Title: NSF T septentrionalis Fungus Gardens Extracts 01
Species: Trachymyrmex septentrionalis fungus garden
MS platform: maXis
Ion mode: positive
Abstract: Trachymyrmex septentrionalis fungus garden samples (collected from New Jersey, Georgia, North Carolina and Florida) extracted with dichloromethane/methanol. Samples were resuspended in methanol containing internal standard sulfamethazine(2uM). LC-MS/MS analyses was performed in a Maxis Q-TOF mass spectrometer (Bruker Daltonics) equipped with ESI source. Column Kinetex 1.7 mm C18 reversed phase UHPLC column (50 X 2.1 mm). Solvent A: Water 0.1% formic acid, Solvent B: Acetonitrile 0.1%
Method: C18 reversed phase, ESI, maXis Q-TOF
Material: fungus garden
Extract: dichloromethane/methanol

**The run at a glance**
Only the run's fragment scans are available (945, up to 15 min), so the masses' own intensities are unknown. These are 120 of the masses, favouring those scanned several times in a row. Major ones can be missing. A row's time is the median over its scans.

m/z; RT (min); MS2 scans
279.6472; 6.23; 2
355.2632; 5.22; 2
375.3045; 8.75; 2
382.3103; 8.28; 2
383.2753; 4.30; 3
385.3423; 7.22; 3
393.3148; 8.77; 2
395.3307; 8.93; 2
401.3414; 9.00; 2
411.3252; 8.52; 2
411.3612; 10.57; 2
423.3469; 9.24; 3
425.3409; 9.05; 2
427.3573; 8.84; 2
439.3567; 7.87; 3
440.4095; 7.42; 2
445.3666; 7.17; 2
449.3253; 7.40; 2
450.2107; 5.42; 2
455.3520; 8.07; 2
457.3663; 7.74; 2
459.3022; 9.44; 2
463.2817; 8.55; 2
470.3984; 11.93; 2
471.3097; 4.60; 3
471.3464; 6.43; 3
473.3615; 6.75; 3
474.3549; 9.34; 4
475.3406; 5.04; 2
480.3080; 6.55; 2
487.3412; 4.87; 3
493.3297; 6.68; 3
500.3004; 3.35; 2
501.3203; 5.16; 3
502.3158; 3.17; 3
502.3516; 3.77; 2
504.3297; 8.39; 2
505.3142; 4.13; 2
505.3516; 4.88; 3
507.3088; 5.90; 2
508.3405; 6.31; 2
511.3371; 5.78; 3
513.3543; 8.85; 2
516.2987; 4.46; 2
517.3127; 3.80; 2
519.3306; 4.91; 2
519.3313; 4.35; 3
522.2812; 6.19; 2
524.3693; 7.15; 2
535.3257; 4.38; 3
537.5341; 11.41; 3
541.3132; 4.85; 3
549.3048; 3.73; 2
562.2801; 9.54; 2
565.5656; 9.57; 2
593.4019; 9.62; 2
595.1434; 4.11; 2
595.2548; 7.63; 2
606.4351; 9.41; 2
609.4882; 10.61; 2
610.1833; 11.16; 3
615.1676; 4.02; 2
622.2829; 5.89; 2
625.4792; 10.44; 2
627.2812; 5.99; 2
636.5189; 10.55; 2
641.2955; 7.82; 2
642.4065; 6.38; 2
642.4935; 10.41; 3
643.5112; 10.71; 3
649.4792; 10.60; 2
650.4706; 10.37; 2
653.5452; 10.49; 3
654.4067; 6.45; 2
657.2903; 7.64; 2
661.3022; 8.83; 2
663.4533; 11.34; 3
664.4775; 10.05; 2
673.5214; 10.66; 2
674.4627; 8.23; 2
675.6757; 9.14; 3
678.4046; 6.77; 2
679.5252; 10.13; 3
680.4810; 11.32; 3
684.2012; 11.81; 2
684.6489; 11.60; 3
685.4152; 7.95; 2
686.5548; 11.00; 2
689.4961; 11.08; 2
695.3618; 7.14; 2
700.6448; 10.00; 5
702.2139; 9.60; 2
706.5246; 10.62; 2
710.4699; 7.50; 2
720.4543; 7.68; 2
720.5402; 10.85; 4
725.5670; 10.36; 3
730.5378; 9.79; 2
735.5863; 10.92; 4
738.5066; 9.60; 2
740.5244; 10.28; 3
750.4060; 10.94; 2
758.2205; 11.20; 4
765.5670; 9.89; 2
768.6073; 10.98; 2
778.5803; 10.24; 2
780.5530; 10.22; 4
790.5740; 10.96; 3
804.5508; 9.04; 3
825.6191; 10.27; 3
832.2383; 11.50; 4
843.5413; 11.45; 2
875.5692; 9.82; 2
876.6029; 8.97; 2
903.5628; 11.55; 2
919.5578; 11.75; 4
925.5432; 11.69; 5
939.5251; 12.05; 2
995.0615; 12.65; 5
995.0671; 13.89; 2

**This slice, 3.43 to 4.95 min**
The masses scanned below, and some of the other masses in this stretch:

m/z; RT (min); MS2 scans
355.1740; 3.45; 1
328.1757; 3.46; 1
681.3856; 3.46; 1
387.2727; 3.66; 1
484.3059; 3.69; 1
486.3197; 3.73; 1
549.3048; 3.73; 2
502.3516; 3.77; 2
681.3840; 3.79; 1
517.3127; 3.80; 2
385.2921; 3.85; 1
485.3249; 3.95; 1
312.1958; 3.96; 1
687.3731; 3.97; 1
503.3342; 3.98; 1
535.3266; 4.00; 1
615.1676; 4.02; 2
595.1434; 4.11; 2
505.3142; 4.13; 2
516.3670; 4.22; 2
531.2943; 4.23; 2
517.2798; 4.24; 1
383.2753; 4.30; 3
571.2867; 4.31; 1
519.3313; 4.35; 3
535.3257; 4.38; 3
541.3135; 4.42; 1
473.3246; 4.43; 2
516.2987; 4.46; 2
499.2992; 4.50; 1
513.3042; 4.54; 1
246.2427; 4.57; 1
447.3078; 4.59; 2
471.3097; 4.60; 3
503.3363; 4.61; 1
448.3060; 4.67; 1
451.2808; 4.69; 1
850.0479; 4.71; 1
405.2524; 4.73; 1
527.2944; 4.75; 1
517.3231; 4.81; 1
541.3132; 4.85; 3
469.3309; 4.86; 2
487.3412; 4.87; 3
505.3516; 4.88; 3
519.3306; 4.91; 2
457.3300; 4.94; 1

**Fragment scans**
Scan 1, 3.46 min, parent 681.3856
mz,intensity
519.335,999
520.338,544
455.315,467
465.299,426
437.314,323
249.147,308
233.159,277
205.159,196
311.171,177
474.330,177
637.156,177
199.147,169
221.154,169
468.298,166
Precursor loses C6H10O5 to 519.335. Tentative composition C36H57O12+. This scan alone may not settle the call.

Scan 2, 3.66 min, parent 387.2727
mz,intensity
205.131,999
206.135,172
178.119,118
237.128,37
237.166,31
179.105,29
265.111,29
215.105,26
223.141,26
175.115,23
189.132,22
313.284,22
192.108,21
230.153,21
The ion is C20H36N4NaO2+.

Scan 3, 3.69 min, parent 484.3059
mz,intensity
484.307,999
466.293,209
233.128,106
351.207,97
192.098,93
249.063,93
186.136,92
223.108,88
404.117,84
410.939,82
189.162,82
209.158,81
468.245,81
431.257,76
Tentative composition C29H42NO5+.

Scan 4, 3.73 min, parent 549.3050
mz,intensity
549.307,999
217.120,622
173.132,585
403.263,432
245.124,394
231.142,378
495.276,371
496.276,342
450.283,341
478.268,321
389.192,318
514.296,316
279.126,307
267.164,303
Tentative composition C30H45O9+. This scan alone may not settle the call.

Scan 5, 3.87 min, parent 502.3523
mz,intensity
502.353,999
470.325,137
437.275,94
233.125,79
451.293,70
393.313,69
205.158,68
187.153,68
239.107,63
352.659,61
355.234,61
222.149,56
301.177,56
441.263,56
Precursor loses CH4O to 470.325. Tentative composition C30H48NO5+.

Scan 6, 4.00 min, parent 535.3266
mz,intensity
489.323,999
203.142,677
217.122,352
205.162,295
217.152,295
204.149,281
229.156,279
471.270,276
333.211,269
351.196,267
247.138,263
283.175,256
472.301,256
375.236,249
Precursor loses CH2O2 to 489.323. Tentative composition C30H47O8+. This scan alone may not settle the call. Much of the strong signal is not assigned to this ion.

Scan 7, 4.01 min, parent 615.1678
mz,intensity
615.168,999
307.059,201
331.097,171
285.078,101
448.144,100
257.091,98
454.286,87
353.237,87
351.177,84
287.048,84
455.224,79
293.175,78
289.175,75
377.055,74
The ion is C28H32NaO14+. This ion alone may not settle the call.

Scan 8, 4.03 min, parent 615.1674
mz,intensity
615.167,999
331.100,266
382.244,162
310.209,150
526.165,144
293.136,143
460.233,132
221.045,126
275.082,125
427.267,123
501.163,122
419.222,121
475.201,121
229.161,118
The ion is C28H32NaO14+. This ion alone may not settle the call.

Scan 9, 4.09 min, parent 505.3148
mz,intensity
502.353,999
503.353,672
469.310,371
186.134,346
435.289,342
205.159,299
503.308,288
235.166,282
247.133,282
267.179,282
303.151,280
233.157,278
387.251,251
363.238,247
The ion is C29H45O7+. This scan alone may not settle the call. Much of the strong signal is not assigned to this ion.

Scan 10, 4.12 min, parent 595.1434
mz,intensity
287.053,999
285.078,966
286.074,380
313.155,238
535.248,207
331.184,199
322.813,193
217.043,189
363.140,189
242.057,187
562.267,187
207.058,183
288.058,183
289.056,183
The ion is C30H27O13+. This scan alone may not settle the call. Much of the strong signal is not assigned to this ion.

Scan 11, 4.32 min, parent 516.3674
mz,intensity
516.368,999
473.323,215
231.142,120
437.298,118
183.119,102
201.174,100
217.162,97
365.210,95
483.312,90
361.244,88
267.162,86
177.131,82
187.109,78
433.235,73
Tentative composition C31H50NO5+.

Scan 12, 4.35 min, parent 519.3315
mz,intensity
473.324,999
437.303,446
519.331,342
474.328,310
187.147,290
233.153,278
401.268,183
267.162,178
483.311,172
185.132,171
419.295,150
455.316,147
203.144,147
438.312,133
Ion C30H47O7+, likely [M+H]+ of C30H46O7; structure open.

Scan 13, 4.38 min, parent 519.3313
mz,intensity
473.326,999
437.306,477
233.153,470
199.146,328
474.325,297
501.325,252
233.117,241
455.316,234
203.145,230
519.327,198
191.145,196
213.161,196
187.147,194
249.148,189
Precursor loses CH2O2 to 473.326, CH2O2 + H2O to 455.316. Ion C30H47O7+, likely [M+H]+ of C30H46O7; structure open.

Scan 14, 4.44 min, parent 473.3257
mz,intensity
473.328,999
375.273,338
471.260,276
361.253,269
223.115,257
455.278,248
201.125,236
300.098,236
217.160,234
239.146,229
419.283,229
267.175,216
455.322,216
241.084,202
Tentative composition C29H45O5+. This scan alone may not settle the call.

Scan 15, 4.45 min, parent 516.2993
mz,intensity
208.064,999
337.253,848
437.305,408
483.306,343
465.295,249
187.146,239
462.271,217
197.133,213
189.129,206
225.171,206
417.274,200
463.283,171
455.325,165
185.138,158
The ion is C26H46NO7S+. This scan alone may not settle the call.

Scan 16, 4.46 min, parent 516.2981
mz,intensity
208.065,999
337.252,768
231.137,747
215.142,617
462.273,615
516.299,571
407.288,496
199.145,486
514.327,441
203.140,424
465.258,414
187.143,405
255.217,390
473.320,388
The ion is C26H46NO7S+. This scan alone may not settle the call.

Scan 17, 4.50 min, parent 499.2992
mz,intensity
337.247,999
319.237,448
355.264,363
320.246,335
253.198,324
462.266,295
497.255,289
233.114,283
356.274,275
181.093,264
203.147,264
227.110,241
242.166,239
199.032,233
Precursor loses C6H10O5 to 337.247, C6H12O6 to 319.237.

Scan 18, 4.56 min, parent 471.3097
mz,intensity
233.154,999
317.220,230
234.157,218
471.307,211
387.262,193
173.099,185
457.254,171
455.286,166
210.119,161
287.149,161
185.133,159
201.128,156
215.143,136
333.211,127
Tentative composition C29H43O5+. Much of the strong signal is not assigned to this ion.

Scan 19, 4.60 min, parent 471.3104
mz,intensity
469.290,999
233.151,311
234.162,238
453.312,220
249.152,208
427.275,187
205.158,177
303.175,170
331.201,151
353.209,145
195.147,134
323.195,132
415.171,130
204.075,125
Tentative composition C29H43O5+. This scan alone may not settle the call. Much of the strong signal is not assigned to this ion.

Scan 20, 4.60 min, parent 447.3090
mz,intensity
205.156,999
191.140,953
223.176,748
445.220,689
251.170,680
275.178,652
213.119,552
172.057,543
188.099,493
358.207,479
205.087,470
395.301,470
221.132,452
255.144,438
Tentative composition C27H43O5+. This scan alone may not settle the call. Much of the strong signal is not assigned to this ion.

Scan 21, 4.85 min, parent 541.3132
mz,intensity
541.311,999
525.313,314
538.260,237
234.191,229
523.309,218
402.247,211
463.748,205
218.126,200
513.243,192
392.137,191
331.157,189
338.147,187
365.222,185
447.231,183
Tentative composition C30H46NaO7+. This scan alone may not settle the call. Much of the strong signal is not assigned to this ion.

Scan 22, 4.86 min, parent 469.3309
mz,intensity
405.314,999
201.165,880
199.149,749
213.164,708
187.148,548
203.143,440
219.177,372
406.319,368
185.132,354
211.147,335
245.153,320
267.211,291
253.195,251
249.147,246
The ion is C30H45O4+.

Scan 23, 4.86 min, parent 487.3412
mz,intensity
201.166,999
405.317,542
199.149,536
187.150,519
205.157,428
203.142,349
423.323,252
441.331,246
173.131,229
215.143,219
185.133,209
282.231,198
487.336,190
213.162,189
The ion is C30H47O5+.

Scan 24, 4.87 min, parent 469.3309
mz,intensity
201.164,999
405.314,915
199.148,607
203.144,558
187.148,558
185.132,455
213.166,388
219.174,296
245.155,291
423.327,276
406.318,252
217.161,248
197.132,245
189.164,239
The ion is C30H45O4+.

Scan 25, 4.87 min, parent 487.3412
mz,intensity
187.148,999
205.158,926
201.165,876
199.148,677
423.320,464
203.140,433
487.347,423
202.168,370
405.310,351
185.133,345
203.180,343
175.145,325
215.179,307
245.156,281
The ion is C30H47O5+.

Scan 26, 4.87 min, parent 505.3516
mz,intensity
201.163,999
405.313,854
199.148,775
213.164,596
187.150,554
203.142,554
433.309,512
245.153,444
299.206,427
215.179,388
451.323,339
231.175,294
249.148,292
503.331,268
Ion C30H49O6+, likely [M+H]+ of C30H48O6; structure open.

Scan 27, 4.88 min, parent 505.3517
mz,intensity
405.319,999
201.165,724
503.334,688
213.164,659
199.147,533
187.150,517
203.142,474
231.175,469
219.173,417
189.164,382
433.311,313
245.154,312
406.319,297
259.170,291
The ion is C30H49O6+. This scan alone may not settle the call.

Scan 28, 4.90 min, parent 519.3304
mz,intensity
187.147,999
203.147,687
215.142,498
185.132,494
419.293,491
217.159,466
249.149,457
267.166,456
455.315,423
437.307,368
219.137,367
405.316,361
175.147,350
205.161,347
The ion is C30H47O7+.

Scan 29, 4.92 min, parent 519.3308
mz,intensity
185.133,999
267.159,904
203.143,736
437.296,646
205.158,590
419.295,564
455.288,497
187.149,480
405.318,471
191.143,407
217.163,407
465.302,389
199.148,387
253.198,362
The ion is C30H47O7+.

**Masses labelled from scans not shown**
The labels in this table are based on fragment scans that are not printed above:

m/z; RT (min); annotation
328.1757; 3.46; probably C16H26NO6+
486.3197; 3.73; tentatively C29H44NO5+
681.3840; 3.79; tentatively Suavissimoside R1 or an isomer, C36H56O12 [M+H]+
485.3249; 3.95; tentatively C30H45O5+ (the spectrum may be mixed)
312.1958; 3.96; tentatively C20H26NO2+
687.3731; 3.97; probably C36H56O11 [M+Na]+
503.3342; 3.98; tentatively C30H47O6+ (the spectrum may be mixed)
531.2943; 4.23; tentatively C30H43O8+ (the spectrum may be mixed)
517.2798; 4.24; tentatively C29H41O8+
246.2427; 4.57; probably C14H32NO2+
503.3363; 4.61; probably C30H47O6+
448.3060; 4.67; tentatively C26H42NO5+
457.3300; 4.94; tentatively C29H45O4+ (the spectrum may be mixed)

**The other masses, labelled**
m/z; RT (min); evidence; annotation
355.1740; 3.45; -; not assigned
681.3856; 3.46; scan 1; tentatively C36H57O12+
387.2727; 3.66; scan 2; C20H36N4NaO2+
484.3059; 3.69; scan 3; tentatively C29H42NO5+
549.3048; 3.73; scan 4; tentatively C30H45O9+
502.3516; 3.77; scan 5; tentatively C30H48NO5+
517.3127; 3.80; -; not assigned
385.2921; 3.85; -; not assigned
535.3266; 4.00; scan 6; tentatively C30H47O8+ (the spectrum may be mixed)
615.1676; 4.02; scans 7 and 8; probably C28H32NaO14+
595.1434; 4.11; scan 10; probably C30H27O13+ (the spectrum may be mixed)
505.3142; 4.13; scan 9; probably C29H45O7+ (the spectrum may be mixed)
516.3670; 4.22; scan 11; tentatively C31H50NO5+
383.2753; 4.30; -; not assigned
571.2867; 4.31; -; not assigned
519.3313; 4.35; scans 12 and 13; probably C30H46O7 [M+H]+
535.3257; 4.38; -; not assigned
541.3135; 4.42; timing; probably [M+Na]+ of the molecule that gives 519.3313 (C30H46O7)
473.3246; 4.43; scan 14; tentatively C29H45O5+
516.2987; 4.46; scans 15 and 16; probably C26H46NO7S+
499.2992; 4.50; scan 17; not assigned
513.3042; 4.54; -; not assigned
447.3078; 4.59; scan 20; tentatively C27H43O5+ (the spectrum may be mixed)
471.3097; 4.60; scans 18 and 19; tentatively C29H43O5+ (the spectrum may be mixed)
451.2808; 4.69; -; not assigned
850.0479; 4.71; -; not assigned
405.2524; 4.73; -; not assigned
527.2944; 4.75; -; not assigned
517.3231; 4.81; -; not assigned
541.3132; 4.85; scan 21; tentatively C30H46NaO7+ (the spectrum may be mixed)
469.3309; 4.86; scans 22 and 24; C30H45O4+
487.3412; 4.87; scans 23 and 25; probably C30H47O5+
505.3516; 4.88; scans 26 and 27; probably C30H48O6 [M+H]+
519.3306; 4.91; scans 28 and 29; C30H47O7+

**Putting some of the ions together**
- At 4.35 min, 2 masses probably come from one molecule, C30H46O7: 519.3313 [M+H]+ and 541.3135 [M+Na]+.